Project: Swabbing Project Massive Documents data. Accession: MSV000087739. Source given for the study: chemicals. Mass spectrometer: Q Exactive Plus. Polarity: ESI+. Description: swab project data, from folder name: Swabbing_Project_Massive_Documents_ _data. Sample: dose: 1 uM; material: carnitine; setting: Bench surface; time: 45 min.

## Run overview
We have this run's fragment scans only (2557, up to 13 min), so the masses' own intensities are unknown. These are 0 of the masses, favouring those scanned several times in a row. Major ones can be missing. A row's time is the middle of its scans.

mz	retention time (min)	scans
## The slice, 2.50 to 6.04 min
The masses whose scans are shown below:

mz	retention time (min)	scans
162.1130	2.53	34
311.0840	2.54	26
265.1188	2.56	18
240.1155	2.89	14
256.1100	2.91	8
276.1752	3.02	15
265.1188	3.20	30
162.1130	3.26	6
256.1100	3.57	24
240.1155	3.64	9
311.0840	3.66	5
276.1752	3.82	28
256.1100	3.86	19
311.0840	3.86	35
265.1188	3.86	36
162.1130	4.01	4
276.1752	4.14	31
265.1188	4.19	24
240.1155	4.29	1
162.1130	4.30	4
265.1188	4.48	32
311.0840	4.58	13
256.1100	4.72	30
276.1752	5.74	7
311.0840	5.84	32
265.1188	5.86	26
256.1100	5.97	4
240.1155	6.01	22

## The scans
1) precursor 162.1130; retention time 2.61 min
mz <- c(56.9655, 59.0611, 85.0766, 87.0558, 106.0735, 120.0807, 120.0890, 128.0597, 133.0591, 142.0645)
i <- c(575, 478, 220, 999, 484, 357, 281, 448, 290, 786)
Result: The ion is C7H16NO3+. This scan alone may not settle the call. Some main peaks are unassigned, so the spectrum may be mixed.

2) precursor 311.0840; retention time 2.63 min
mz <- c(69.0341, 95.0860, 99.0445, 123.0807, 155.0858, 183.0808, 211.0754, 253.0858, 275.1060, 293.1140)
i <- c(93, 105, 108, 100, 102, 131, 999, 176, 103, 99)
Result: Likely metal adduct ion. Estimated probability 0.51.

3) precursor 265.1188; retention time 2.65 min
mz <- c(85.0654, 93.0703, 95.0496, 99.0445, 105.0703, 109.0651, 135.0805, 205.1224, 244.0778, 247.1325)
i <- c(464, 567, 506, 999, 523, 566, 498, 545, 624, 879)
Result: [M+H]+ of C13H16N2O4, probably Phenylacetylglutamine, NC(=O)CCC(NC(=O)Cc1ccccc1)C(=O)O. Estimated probability 0.73. Class: Carboxylic acids and derivatives. This scan alone may not settle the call.
Structure candidates for C13H16N2O4 [M+H]+, most likely first: Phenylacetylglutamine, NC(=O)CCC(NC(=O)Cc1ccccc1)C(=O)O 0.73 | other 0.27
Assigned peaks: 135.0805 C9H11O+ | 109.0651 C7H9O+ | 105.0703 C8H9+ | 99.0445 C5H7O2+ | 95.0496 C6H7O+ | 93.0703 C7H9+ | 85.0654 C5H9O+

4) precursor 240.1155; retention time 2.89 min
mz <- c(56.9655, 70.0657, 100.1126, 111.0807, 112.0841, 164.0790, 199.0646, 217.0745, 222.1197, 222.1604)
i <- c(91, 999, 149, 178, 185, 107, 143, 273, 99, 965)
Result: Small ions: 100.1126 C6H14N+, 70.0657 C4H8N+.

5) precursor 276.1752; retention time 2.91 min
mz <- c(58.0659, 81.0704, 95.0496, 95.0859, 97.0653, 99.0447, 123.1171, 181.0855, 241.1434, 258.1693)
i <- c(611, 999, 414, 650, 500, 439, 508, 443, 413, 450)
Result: Candidate ion formulas, none certain: C20H22N+ 0.70. The first would be C20H21N as [M+H]+. Assuming C20H22N+: fragments: 123.1171 C9H15+, 95.0859 C7H11+, 81.0704 C6H9+, 58.0659 C3H8N+.

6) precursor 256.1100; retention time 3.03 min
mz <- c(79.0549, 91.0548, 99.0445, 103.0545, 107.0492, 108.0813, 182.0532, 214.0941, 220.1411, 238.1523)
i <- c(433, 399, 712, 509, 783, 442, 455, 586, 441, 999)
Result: Small ions: 108.0813 C7H10N+, 103.0545 C8H7+, 91.0548 C7H7+, 79.0549 C6H7+.

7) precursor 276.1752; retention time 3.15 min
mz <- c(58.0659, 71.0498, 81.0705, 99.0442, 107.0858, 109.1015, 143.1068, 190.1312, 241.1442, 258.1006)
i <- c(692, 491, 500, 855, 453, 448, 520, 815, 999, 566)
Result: Small ions: 109.1015 C8H13+, 81.0705 C6H9+, 71.0498 C4H7O+, 58.0659 C3H8N+.

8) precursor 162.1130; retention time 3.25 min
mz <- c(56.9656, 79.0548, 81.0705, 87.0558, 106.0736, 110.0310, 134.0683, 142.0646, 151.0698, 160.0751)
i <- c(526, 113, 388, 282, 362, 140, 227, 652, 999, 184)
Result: Best ion formula, uncertain: C7H16NO3+. Some main peaks are unassigned, so the spectrum may be mixed.

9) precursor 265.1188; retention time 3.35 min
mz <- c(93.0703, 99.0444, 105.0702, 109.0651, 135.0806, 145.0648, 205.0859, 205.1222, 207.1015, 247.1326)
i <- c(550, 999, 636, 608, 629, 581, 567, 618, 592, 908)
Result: [M+H]+ of C13H16N2O4, probably Phenylacetylglutamine, NC(=O)CCC(NC(=O)Cc1ccccc1)C(=O)O. This scan alone may not settle the call. Estimated probability 0.75.
Structure candidates for C13H16N2O4 [M+H]+, most likely first: Phenylacetylglutamine, NC(=O)CCC(NC(=O)Cc1ccccc1)C(=O)O 0.75 | other 0.25
Assigned peaks: 207.1015 C12H15O3+ (loss of CH2N2O) | 205.0859 C12H13O3+ (loss of CH4N2O) | 145.0648 C10H9O+ | 135.0806 C9H11O+ | 109.0651 C7H9O+ | 105.0702 C8H9+ | 99.0444 C5H7O2+ | 93.0703 C7H9+

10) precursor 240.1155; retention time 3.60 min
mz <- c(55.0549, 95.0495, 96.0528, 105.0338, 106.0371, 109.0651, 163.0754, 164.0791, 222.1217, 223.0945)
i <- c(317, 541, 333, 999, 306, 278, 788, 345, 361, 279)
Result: Candidate ion formulas, none certain: C13H19ClNO+ 0.14. Small ions: 55.0549 C4H7+.

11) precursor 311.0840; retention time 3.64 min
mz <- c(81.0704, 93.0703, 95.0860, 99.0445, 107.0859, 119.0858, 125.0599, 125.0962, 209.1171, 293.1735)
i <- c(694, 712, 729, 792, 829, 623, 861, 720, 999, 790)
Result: [M+H]+ of C12H14N4O4S; probably Sulfadimethoxine, COc1cc(NS(=O)(=O)c2ccc(N)cc2)nc(OC)n1 or a near isomer. This scan alone may not settle the call. Estimated probability 0.74.
Structure candidates for C12H14N4O4S [M+H]+, most likely first: Sulfadimethoxine, COc1cc(NS(=O)(=O)c2ccc(N)cc2)nc(OC)n1 0.31 | Sulfadoxine, COc1ncnc(NS(=O)(=O)c2ccc(N)cc2)c1OC 0.06 | sulphamoprine, COc1cc(OC)nc(NS(=O)(=O)c2ccc(N)cc2)n1 0.05 | other 0.58
Assigned peaks: 209.1171 C10H15N3O2+• | 125.0962 C8H13O+ | 125.0599 C7H9O2+ | 119.0858 C9H11+ | 107.0859 C8H11+ | 99.0445 C5H7O2+ | 95.0860 C7H11+ | 93.0703 C7H9+ | 81.0704 C6H9+

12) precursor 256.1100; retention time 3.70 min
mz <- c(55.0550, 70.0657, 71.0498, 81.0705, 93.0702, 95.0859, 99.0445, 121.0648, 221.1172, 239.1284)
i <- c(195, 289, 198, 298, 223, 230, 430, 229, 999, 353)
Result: Best ion formula, uncertain: C13H19ClNO2+. This spectrum alone may not be enough to confirm it. Estimated probability 0.54.
Structure candidates for C13H18ClNO2 [M+H]+, most likely first: Radafaxine, CC1NC(C)(C)COC1(O)c1cccc(Cl)c1 0.12 | hydroxybupropion, CC(NC(C)(C)CO)C(=O)c1cccc(Cl)c1 0.03 | other 0.85
Assigned peaks: 121.0648 C8H9O+ | 99.0445 C5H7O2+ | 95.0859 C7H11+ | 93.0702 C7H9+ | 81.0705 C6H9+ | 71.0498 C4H7O+ | 70.0657 C4H8N+ | 55.0550 C4H7+

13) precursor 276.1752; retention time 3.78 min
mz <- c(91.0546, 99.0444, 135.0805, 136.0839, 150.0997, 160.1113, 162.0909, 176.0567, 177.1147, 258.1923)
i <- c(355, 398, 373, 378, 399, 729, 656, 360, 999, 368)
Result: Best ion formula, uncertain: C20H22N+. This spectrum alone may not be enough to confirm it.

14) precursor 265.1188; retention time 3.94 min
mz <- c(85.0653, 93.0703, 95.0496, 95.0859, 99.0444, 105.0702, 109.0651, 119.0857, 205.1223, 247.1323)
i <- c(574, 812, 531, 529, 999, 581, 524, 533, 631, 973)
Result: [M+H]+ of C13H16N2O4, probably Phenylacetylglutamine, NC(=O)CCC(NC(=O)Cc1ccccc1)C(=O)O. Estimated probability 0.84. Class: Carboxylic acids and derivatives. This scan alone may not settle the call.
Structure candidates for C13H16N2O4 [M+H]+, most likely first: Phenylacetylglutamine, NC(=O)CCC(NC(=O)Cc1ccccc1)C(=O)O 0.84 | other 0.16
Assigned peaks: 119.0857 C9H11+ | 109.0651 C7H9O+ | 105.0702 C8H9+ | 99.0444 C5H7O2+ | 95.0859 C7H11+ | 95.0496 C6H7O+ | 93.0703 C7H9+ | 85.0653 C5H9O+

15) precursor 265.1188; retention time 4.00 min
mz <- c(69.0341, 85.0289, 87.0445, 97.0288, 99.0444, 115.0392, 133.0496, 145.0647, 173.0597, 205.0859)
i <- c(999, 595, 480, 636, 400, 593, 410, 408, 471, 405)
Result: [M+H]+ of C13H16N2O4, probably Phenylacetylglutamine, NC(=O)CCC(NC(=O)Cc1ccccc1)C(=O)O. Estimated probability 0.75. Class: Carboxylic acids and derivatives. This scan alone may not settle the call.
Structure candidates for C13H16N2O4 [M+H]+, most likely first: Phenylacetylglutamine, NC(=O)CCC(NC(=O)Cc1ccccc1)C(=O)O 0.75 | 2-amino-5-oxo-5-[(2-phenylacetyl)amino]pentanoic acid, NC(CCC(=O)NC(=O)Cc1ccccc1)C(=O)O 0.03 | other 0.22
Assigned peaks: 205.0859 C12H13O3+ (loss of CH4N2O) | 173.0597 C11H9O2+ (loss of C2H8N2O2) | 145.0647 C10H9O+ | 133.0496 C5H9O4+ | 115.0392 C5H7O3+ | 99.0444 C5H7O2+ | 97.0288 C5H5O2+ | 87.0445 C4H7O2+ | 85.0289 C4H5O2+ | 69.0341 C4H5O+

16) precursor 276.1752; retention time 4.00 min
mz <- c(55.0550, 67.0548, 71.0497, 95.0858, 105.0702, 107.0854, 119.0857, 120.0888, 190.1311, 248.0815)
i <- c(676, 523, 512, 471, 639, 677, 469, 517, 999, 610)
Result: Best ion formula, uncertain: C20H22N+. This scan alone may not settle the call.

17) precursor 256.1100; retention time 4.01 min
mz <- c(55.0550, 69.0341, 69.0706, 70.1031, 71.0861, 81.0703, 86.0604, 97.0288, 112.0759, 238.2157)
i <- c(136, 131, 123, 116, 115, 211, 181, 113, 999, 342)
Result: Small ions: 86.0604 C4H8NO+, 81.0703 C6H9+, 71.0861 C5H11+, 69.0706 C5H9+, 69.0341 C4H5O+, 55.0550 C4H7+.

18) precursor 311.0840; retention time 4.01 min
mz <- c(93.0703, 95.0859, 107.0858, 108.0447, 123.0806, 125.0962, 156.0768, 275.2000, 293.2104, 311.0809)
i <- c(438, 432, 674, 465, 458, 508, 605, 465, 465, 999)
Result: [M+H]+ of C12H14N4O4S; probably Sulfadimethoxine, COc1cc(NS(=O)(=O)c2ccc(N)cc2)nc(OC)n1 or a near isomer. This scan alone may not settle the call. Estimated probability 0.80.
Structure candidates for C12H14N4O4S [M+H]+, most likely first: Sulfadimethoxine, COc1cc(NS(=O)(=O)c2ccc(N)cc2)nc(OC)n1 0.35 | Sulfadoxine, COc1ncnc(NS(=O)(=O)c2ccc(N)cc2)c1OC 0.07 | sulphamoprine, COc1cc(OC)nc(NS(=O)(=O)c2ccc(N)cc2)n1 0.05 | other 0.53
Assigned peaks: 311.0809 C12H15N4O4S+ (precursor) | 156.0768 C6H10N3O2+ | 125.0962 C8H13O+ | 123.0806 C8H11O+ | 108.0447 C6H6NO+ | 107.0858 C8H11+ | 95.0859 C7H11+ | 93.0703 C7H9+

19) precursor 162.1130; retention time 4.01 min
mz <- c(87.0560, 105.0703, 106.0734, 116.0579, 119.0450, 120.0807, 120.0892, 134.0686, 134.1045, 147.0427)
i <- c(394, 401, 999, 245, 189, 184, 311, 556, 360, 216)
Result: Best ion formula, uncertain: C7H16NO3+. This scan alone may not settle the call. Some main peaks are unassigned, so the spectrum may be mixed.

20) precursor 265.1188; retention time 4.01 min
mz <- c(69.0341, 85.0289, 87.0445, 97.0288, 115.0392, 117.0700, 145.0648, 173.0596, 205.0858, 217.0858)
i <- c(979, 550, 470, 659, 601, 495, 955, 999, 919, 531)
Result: Best ion formula, uncertain: C13H17N2O4+. Estimated probability 0.60.
Assigned peaks: 205.0858 C12H13O3+ (loss of CH4N2O) | 173.0596 C11H9O2+ (loss of C2H8N2O2) | 145.0648 C10H9O+ | 117.0700 C9H9+ | 115.0392 C5H7O3+ | 97.0288 C5H5O2+ | 87.0445 C4H7O2+ | 85.0289 C4H5O2+ | 69.0341 C4H5O+

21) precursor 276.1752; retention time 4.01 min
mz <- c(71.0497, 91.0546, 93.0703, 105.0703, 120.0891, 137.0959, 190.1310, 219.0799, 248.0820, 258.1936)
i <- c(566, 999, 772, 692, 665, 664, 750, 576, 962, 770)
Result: Best ion formula, uncertain: C20H22N+. This scan alone may not settle the call.

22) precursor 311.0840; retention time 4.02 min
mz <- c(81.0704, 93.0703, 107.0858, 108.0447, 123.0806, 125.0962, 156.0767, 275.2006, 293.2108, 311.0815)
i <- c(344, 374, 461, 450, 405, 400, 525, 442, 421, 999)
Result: [M+H]+ of C12H14N4O4S; probably Sulfadimethoxine, COc1cc(NS(=O)(=O)c2ccc(N)cc2)nc(OC)n1 or a near isomer. Estimated probability 0.84. Class: Benzene and substituted derivatives. This scan alone may not settle the call.
Structure candidates for C12H14N4O4S [M+H]+, most likely first: Sulfadimethoxine, COc1cc(NS(=O)(=O)c2ccc(N)cc2)nc(OC)n1 0.35 | Sulfadoxine, COc1ncnc(NS(=O)(=O)c2ccc(N)cc2)c1OC 0.07 | sulphamoprine, COc1cc(OC)nc(NS(=O)(=O)c2ccc(N)cc2)n1 0.05 | other 0.53
Assigned peaks: 311.0815 C12H15N4O4S+ (precursor) | 156.0767 C6H10N3O2+ | 125.0962 C8H13O+ | 123.0806 C8H11O+ | 108.0447 C6H6NO+ | 107.0858 C8H11+ | 93.0703 C7H9+ | 81.0704 C6H9+

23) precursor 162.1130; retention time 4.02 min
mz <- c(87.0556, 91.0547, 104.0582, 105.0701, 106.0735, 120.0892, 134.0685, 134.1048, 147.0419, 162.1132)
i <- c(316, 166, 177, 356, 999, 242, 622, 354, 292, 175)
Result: Best ion formula, uncertain: C7H16NO3+. This scan alone may not settle the call. Some main peaks are unassigned, so the spectrum may be mixed.

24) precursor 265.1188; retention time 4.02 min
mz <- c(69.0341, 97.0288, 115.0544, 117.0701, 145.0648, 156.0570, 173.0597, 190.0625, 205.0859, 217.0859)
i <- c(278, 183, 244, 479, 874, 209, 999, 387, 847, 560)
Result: Best ion formula, uncertain: C13H17N2O4+. Estimated probability 0.60.
Assigned peaks: 205.0859 C12H13O3+ (loss of CH4N2O) | 190.0625 C11H10O3+• | 173.0597 C11H9O2+ (loss of C2H8N2O2) | 156.0570 C11H8O+• | 145.0648 C10H9O+ | 117.0701 C9H9+ | 115.0544 C9H7+ | 97.0288 C5H5O2+ | 69.0341 C4H5O+

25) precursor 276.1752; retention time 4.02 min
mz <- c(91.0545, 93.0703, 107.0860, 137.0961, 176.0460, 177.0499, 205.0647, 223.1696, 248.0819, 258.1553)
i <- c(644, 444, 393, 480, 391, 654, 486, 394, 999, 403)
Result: Best ion formula, uncertain: C20H22N+. This scan alone may not settle the call.

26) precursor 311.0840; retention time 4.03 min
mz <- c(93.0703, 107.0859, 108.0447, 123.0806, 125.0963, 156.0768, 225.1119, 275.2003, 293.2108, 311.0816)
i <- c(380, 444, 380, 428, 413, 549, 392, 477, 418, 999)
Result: [M+H]+ of C12H14N4O4S; probably Sulfadimethoxine, COc1cc(NS(=O)(=O)c2ccc(N)cc2)nc(OC)n1 or a near isomer. Estimated probability 0.84. Class: Benzene and substituted derivatives. This scan alone may not settle the call.
Structure candidates for C12H14N4O4S [M+H]+, most likely first: Sulfadimethoxine, COc1cc(NS(=O)(=O)c2ccc(N)cc2)nc(OC)n1 0.35 | Sulfadoxine, COc1ncnc(NS(=O)(=O)c2ccc(N)cc2)c1OC 0.07 | sulphamoprine, COc1cc(OC)nc(NS(=O)(=O)c2ccc(N)cc2)n1 0.05 | other 0.53
Assigned peaks: 311.0816 C12H15N4O4S+ (precursor) | 225.1119 C10H15N3O3+• | 156.0768 C6H10N3O2+ | 125.0963 C8H13O+ | 123.0806 C8H11O+ | 108.0447 C6H6NO+ | 107.0859 C8H11+ | 93.0703 C7H9+

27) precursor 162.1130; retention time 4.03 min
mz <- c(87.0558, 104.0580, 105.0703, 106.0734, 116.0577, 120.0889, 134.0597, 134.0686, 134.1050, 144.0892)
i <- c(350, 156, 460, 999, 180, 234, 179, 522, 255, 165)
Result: Best ion formula, uncertain: C7H16NO3+. This scan alone may not settle the call. Some main peaks are unassigned, so the spectrum may be mixed.

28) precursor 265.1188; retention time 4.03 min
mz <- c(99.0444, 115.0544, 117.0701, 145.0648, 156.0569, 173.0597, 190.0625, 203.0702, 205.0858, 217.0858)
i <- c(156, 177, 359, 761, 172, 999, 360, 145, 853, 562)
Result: Ion C13H17N2O4+, likely [M+H]+ of C13H16N2O4; structure open. Estimated probability 0.74.
Assigned peaks: 205.0858 C12H13O3+ (loss of CH4N2O) | 203.0702 C12H11O3+ (loss of CH6N2O) | 190.0625 C11H10O3+• | 173.0597 C11H9O2+ (loss of C2H8N2O2) | 156.0569 C11H8O+• | 145.0648 C10H9O+ | 117.0701 C9H9+ | 115.0544 C9H7+ | 99.0444 C5H7O2+

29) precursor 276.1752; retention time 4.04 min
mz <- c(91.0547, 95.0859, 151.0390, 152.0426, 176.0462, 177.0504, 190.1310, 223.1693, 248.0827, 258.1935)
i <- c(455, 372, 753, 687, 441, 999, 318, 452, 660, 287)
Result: Best ion formula, uncertain: C20H22N+. This scan alone may not settle the call.

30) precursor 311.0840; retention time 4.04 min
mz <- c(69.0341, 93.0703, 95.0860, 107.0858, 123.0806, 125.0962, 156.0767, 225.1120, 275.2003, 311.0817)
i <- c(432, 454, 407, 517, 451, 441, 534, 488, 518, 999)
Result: [M+H]+ of C12H14N4O4S; probably Sulfadimethoxine, COc1cc(NS(=O)(=O)c2ccc(N)cc2)nc(OC)n1 or a near isomer. This scan alone may not settle the call. Estimated probability 0.83.
Structure candidates for C12H14N4O4S [M+H]+, most likely first: Sulfadimethoxine, COc1cc(NS(=O)(=O)c2ccc(N)cc2)nc(OC)n1 0.35 | Sulfadoxine, COc1ncnc(NS(=O)(=O)c2ccc(N)cc2)c1OC 0.07 | sulphamoprine, COc1cc(OC)nc(NS(=O)(=O)c2ccc(N)cc2)n1 0.05 | other 0.53
Assigned peaks: 311.0817 C12H15N4O4S+ (precursor) | 225.1120 C10H15N3O3+• | 156.0767 C6H10N3O2+ | 125.0962 C8H13O+ | 123.0806 C8H11O+ | 107.0858 C8H11+ | 95.0860 C7H11+ | 93.0703 C7H9+ | 69.0341 C4H5O+

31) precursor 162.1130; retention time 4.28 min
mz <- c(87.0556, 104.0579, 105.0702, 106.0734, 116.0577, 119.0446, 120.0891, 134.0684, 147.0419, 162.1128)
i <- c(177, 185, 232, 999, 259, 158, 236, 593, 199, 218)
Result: The ion is C7H16NO3+. This scan alone may not settle the call. Some main peaks are unassigned, so the spectrum may be mixed.

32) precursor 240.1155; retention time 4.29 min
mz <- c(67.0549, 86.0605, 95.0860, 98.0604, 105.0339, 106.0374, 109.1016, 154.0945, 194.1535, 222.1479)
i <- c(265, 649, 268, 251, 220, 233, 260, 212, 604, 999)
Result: Small ions: 109.1016 C8H13+, 95.0860 C7H11+, 86.0605 C4H8NO+, 67.0549 C5H7+.

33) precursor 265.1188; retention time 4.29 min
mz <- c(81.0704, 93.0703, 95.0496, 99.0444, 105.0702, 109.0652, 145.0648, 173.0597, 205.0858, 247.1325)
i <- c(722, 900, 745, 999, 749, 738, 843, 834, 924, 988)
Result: Best ion formula, uncertain: C13H17N2O4+. Estimated probability 0.60.
Assigned peaks: 205.0858 C12H13O3+ (loss of CH4N2O) | 173.0597 C11H9O2+ (loss of C2H8N2O2) | 145.0648 C10H9O+ | 109.0652 C7H9O+ | 105.0702 C8H9+ | 99.0444 C5H7O2+ | 95.0496 C6H7O+ | 93.0703 C7H9+ | 81.0704 C6H9+

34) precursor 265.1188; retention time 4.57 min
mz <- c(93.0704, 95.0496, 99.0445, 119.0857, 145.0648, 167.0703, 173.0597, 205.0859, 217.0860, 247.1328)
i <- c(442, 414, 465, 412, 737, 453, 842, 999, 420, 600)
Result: Best ion formula, uncertain: C13H17N2O4+. Estimated probability 0.60.
Assigned peaks: 205.0859 C12H13O3+ (loss of CH4N2O) | 173.0597 C11H9O2+ (loss of C2H8N2O2) | 167.0703 C9H11O3+ (loss of C4H6N2O) | 145.0648 C10H9O+ | 119.0857 C9H11+ | 99.0445 C5H7O2+ | 95.0496 C6H7O+ | 93.0704 C7H9+

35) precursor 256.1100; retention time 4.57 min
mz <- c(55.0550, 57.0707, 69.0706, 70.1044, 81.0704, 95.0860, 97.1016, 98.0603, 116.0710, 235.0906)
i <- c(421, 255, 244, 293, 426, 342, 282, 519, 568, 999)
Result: Ion C13H19ClNO2+, likely [M+H]+ of C13H18ClNO2; structure open. This scan alone may not settle the call. Estimated probability 0.70.
Assigned peaks: 116.0710 C5H10NO2+ | 98.0603 C5H8NO+ | 97.1016 C7H13+ | 95.0860 C7H11+ | 81.0704 C6H9+ | 69.0706 C5H9+ | 57.0707 C4H9+ | 55.0550 C4H7+

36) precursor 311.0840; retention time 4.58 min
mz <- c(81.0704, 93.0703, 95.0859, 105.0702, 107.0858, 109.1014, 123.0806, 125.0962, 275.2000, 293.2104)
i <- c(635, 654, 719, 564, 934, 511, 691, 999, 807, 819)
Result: Tentatively Sulfadimethoxine, COc1cc(NS(=O)(=O)c2ccc(N)cc2)nc(OC)n1 or a related isomer (C12H14N4O4S, [M+H]+). This scan alone may not settle the call. Estimated probability 0.57.
Structure candidates for C12H14N4O4S [M+H]+, most likely first: Sulfadimethoxine, COc1cc(NS(=O)(=O)c2ccc(N)cc2)nc(OC)n1 0.20 | Sulfadoxine, COc1ncnc(NS(=O)(=O)c2ccc(N)cc2)c1OC 0.06 | other 0.74
Assigned peaks: 125.0962 C8H13O+ | 123.0806 C8H11O+ | 109.1014 C8H13+ | 107.0858 C8H11+ | 105.0702 C8H9+ | 95.0859 C7H11+ | 93.0703 C7H9+ | 81.0704 C6H9+

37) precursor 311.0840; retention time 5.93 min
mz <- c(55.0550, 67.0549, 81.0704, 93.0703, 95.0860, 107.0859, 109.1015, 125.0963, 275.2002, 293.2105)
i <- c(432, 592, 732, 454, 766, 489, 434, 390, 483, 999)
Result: Small ions: 109.1015 C8H13+, 107.0859 C8H11+, 95.0860 C7H11+, 93.0703 C7H9+, 81.0704 C6H9+, 67.0549 C5H7+, 55.0550 C4H7+.

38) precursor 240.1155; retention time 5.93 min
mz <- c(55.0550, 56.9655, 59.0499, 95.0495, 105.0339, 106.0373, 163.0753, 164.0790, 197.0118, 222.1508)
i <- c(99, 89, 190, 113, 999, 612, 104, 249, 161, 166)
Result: Small ions: 59.0499 C3H7O+, 55.0550 C4H7+.

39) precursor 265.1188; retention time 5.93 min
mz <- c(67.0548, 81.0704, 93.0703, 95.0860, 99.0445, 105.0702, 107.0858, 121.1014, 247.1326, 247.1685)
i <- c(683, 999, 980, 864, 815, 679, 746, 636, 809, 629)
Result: Best ion formula, uncertain: C13H17N2O4+. This scan alone may not settle the call. Estimated probability 0.85.
Structure candidates for C13H16N2O4 [M+H]+, most likely first: Phenylacetylglutamine, NC(=O)CCC(NC(=O)Cc1ccccc1)C(=O)O 0.18 | other 0.82
Assigned peaks: 121.1014 C9H13+ | 107.0858 C8H11+ | 105.0702 C8H9+ | 99.0445 C5H7O2+ | 95.0860 C7H11+ | 93.0703 C7H9+ | 81.0704 C6H9+ | 67.0548 C5H7+

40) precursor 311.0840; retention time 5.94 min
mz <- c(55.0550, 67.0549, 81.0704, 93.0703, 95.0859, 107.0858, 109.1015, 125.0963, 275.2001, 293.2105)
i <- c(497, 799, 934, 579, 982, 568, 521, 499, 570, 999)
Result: Small ions: 109.1015 C8H13+, 107.0858 C8H11+, 95.0859 C7H11+, 93.0703 C7H9+, 81.0704 C6H9+, 67.0549 C5H7+, 55.0550 C4H7+.

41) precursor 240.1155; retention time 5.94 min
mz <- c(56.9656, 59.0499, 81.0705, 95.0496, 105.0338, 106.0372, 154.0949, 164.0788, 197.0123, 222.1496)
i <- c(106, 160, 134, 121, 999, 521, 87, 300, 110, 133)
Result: Small ions: 81.0705 C6H9+, 59.0499 C3H7O+.

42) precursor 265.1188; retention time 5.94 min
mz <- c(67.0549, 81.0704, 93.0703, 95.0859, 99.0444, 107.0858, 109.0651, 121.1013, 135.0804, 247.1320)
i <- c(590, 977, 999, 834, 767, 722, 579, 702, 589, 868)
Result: Best ion formula, uncertain: C13H17N2O4+. This scan alone may not settle the call. Estimated probability 0.85.
Structure candidates for C13H16N2O4 [M+H]+, most likely first: Phenylacetylglutamine, NC(=O)CCC(NC(=O)Cc1ccccc1)C(=O)O 0.18 | other 0.82
Assigned peaks: 135.0804 C9H11O+ | 121.1013 C9H13+ | 109.0651 C7H9O+ | 107.0858 C8H11+ | 99.0444 C5H7O2+ | 95.0859 C7H11+ | 93.0703 C7H9+ | 81.0704 C6H9+ | 67.0549 C5H7+

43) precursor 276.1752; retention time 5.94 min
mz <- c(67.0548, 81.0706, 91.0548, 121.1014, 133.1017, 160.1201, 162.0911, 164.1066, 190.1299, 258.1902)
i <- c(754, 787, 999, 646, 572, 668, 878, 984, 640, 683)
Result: The ion is C20H22N+. This scan alone may not settle the call.

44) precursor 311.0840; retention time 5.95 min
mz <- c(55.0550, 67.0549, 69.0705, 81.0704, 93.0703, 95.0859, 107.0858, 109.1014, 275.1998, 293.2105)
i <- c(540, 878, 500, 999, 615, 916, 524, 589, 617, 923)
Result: Small ions: 109.1014 C8H13+, 107.0858 C8H11+, 95.0859 C7H11+, 93.0703 C7H9+, 81.0704 C6H9+, 69.0705 C5H9+, 67.0549 C5H7+, 55.0550 C4H7+.

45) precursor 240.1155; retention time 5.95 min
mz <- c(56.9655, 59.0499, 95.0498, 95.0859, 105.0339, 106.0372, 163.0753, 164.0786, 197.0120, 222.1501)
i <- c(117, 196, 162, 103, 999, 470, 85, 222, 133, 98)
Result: Small ions: 95.0859 C7H11+, 95.0498 C6H7O+, 59.0499 C3H7O+.

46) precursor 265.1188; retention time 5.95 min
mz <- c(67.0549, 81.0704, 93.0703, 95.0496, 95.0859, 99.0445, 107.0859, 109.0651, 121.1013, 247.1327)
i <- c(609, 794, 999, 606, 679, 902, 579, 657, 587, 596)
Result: Best ion formula, uncertain: C13H17N2O4+. This scan alone may not settle the call. Estimated probability 0.85.
Structure candidates for C13H16N2O4 [M+H]+, most likely first: Phenylacetylglutamine, NC(=O)CCC(NC(=O)Cc1ccccc1)C(=O)O 0.18 | other 0.82
Assigned peaks: 121.1013 C9H13+ | 109.0651 C7H9O+ | 107.0859 C8H11+ | 99.0445 C5H7O2+ | 95.0859 C7H11+ | 95.0496 C6H7O+ | 93.0703 C7H9+ | 81.0704 C6H9+ | 67.0549 C5H7+

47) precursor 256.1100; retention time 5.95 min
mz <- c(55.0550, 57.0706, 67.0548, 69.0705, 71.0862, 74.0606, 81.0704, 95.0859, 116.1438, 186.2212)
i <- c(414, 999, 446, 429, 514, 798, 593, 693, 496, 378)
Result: Best ion formula, uncertain: C13H19ClNO2+. This scan alone may not settle the call. Estimated probability 0.71.
Assigned peaks: 95.0859 C7H11+ | 81.0704 C6H9+ | 74.0606 C3H8NO+ | 71.0862 C5H11+ | 69.0705 C5H9+ | 67.0548 C5H7+ | 57.0706 C4H9+ | 55.0550 C4H7+

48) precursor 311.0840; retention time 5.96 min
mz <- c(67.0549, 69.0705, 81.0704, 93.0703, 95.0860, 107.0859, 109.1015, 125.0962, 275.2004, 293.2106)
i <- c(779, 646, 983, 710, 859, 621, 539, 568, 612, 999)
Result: Small ions: 109.1015 C8H13+, 107.0859 C8H11+, 95.0860 C7H11+, 93.0703 C7H9+, 81.0704 C6H9+, 69.0705 C5H9+, 67.0549 C5H7+.

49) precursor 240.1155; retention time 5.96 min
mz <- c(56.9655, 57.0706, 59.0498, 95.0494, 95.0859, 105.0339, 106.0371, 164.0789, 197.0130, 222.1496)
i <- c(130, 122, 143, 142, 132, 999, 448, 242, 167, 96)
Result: Best ion formula, uncertain: C13H19ClNO+. This spectrum alone may not be enough to confirm it. Estimated probability 0.51.
Assigned peaks: 105.0339 C7H5O+ | 95.0859 C7H11+ | 95.0494 C6H7O+ | 59.0498 C3H7O+ | 57.0706 C4H9+

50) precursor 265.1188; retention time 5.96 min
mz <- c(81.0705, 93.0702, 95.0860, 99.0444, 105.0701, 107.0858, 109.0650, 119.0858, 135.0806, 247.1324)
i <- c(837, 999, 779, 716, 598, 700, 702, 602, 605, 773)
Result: Best ion formula, uncertain: C13H17N2O4+. This scan alone may not settle the call. Estimated probability 0.85.
Structure candidates for C13H16N2O4 [M+H]+, most likely first: Phenylacetylglutamine, NC(=O)CCC(NC(=O)Cc1ccccc1)C(=O)O 0.18 | other 0.82
Assigned peaks: 135.0806 C9H11O+ | 119.0858 C9H11+ | 109.0650 C7H9O+ | 107.0858 C8H11+ | 105.0701 C8H9+ | 99.0444 C5H7O2+ | 95.0860 C7H11+ | 93.0702 C7H9+ | 81.0705 C6H9+

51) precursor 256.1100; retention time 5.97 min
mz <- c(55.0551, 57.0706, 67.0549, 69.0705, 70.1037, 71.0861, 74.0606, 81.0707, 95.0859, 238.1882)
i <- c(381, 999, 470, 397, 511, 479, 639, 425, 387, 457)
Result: Ion C13H19ClNO2+, likely [M+H]+ of C13H18ClNO2; structure open. This scan alone may not settle the call. Estimated probability 0.70.
Assigned peaks: 95.0859 C7H11+ | 81.0707 C6H9+ | 74.0606 C3H8NO+ | 71.0861 C5H11+ | 69.0705 C5H9+ | 67.0549 C5H7+ | 57.0706 C4H9+ | 55.0551 C4H7+

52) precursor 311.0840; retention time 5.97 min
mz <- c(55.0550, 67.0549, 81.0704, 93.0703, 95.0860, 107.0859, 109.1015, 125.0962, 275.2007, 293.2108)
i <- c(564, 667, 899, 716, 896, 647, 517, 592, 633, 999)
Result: Small ions: 109.1015 C8H13+, 107.0859 C8H11+, 95.0860 C7H11+, 93.0703 C7H9+, 81.0704 C6H9+, 67.0549 C5H7+, 55.0550 C4H7+.

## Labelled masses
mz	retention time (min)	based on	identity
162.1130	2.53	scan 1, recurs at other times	probably C7H16NO3+ (the spectrum may be mixed) (perhaps background, or a peak's tail)
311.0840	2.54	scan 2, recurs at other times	probably a metal adduct ion (perhaps background, or a peak's tail)
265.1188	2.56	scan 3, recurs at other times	likely Phenylacetylglutamine, C13H16N2O4 [M+H]+ (perhaps background, or a peak's tail)
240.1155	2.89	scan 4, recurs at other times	unknown (perhaps background, or a peak's tail)
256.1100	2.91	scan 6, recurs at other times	unknown (perhaps background, or a peak's tail)
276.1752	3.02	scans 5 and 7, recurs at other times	unknown (perhaps background, or a peak's tail)
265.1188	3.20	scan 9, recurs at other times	likely Phenylacetylglutamine, C13H16N2O4 [M+H]+ (perhaps background, or a peak's tail)
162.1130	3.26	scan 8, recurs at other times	tentatively C7H16NO3+ (the spectrum may be mixed) (perhaps background, or a peak's tail)
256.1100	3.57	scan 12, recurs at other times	tentatively C13H19ClNO2+ (perhaps background, or a peak's tail)
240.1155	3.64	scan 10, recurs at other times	unknown (perhaps background, or a peak's tail)
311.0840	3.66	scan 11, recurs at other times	likely Sulfadimethoxine or an isomer, C12H14N4O4S [M+H]+, often an added standard (perhaps background, or a peak's tail)
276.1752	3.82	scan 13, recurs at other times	tentatively C20H22N+ (perhaps background, or a peak's tail)
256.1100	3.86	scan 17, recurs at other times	unknown (perhaps background, or a peak's tail)
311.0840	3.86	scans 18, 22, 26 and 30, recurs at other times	likely Sulfadimethoxine or an isomer, C12H14N4O4S [M+H]+, often an added standard (perhaps background, or a peak's tail)
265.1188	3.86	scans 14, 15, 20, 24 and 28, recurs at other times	likely Phenylacetylglutamine, C13H16N2O4 [M+H]+ (perhaps background, or a peak's tail)
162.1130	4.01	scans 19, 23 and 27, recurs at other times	tentatively C7H16NO3+ (the spectrum may be mixed) (perhaps background, or a peak's tail)
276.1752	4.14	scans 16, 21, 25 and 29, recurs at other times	tentatively C20H22N+ (perhaps background, or a peak's tail)
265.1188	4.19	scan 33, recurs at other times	tentatively C13H17N2O4+ (perhaps background, or a peak's tail)
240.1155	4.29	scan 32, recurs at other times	unknown (perhaps background, or a peak's tail)
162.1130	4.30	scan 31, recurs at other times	probably C7H16NO3+ (the spectrum may be mixed) (perhaps background, or a peak's tail)
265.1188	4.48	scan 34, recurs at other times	tentatively C13H17N2O4+ (perhaps background, or a peak's tail)
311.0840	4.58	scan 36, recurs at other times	tentatively Sulfadimethoxine or an isomer, C12H14N4O4S [M+H]+, often an added standard (perhaps background, or a peak's tail)
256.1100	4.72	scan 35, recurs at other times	probably C13H18ClNO2 [M+H]+ (perhaps background, or a peak's tail)
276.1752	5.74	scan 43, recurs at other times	probably C20H22N+ (perhaps background, or a peak's tail)
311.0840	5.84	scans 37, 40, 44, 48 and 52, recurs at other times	unknown (perhaps background, or a peak's tail)
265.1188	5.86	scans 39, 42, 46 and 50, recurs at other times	tentatively C13H17N2O4+ (perhaps background, or a peak's tail)
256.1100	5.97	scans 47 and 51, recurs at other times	probably C13H18ClNO2 [M+H]+ (perhaps background, or a peak's tail)
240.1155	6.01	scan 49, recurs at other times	tentatively C13H19ClNO+ (perhaps background, or a peak's tail)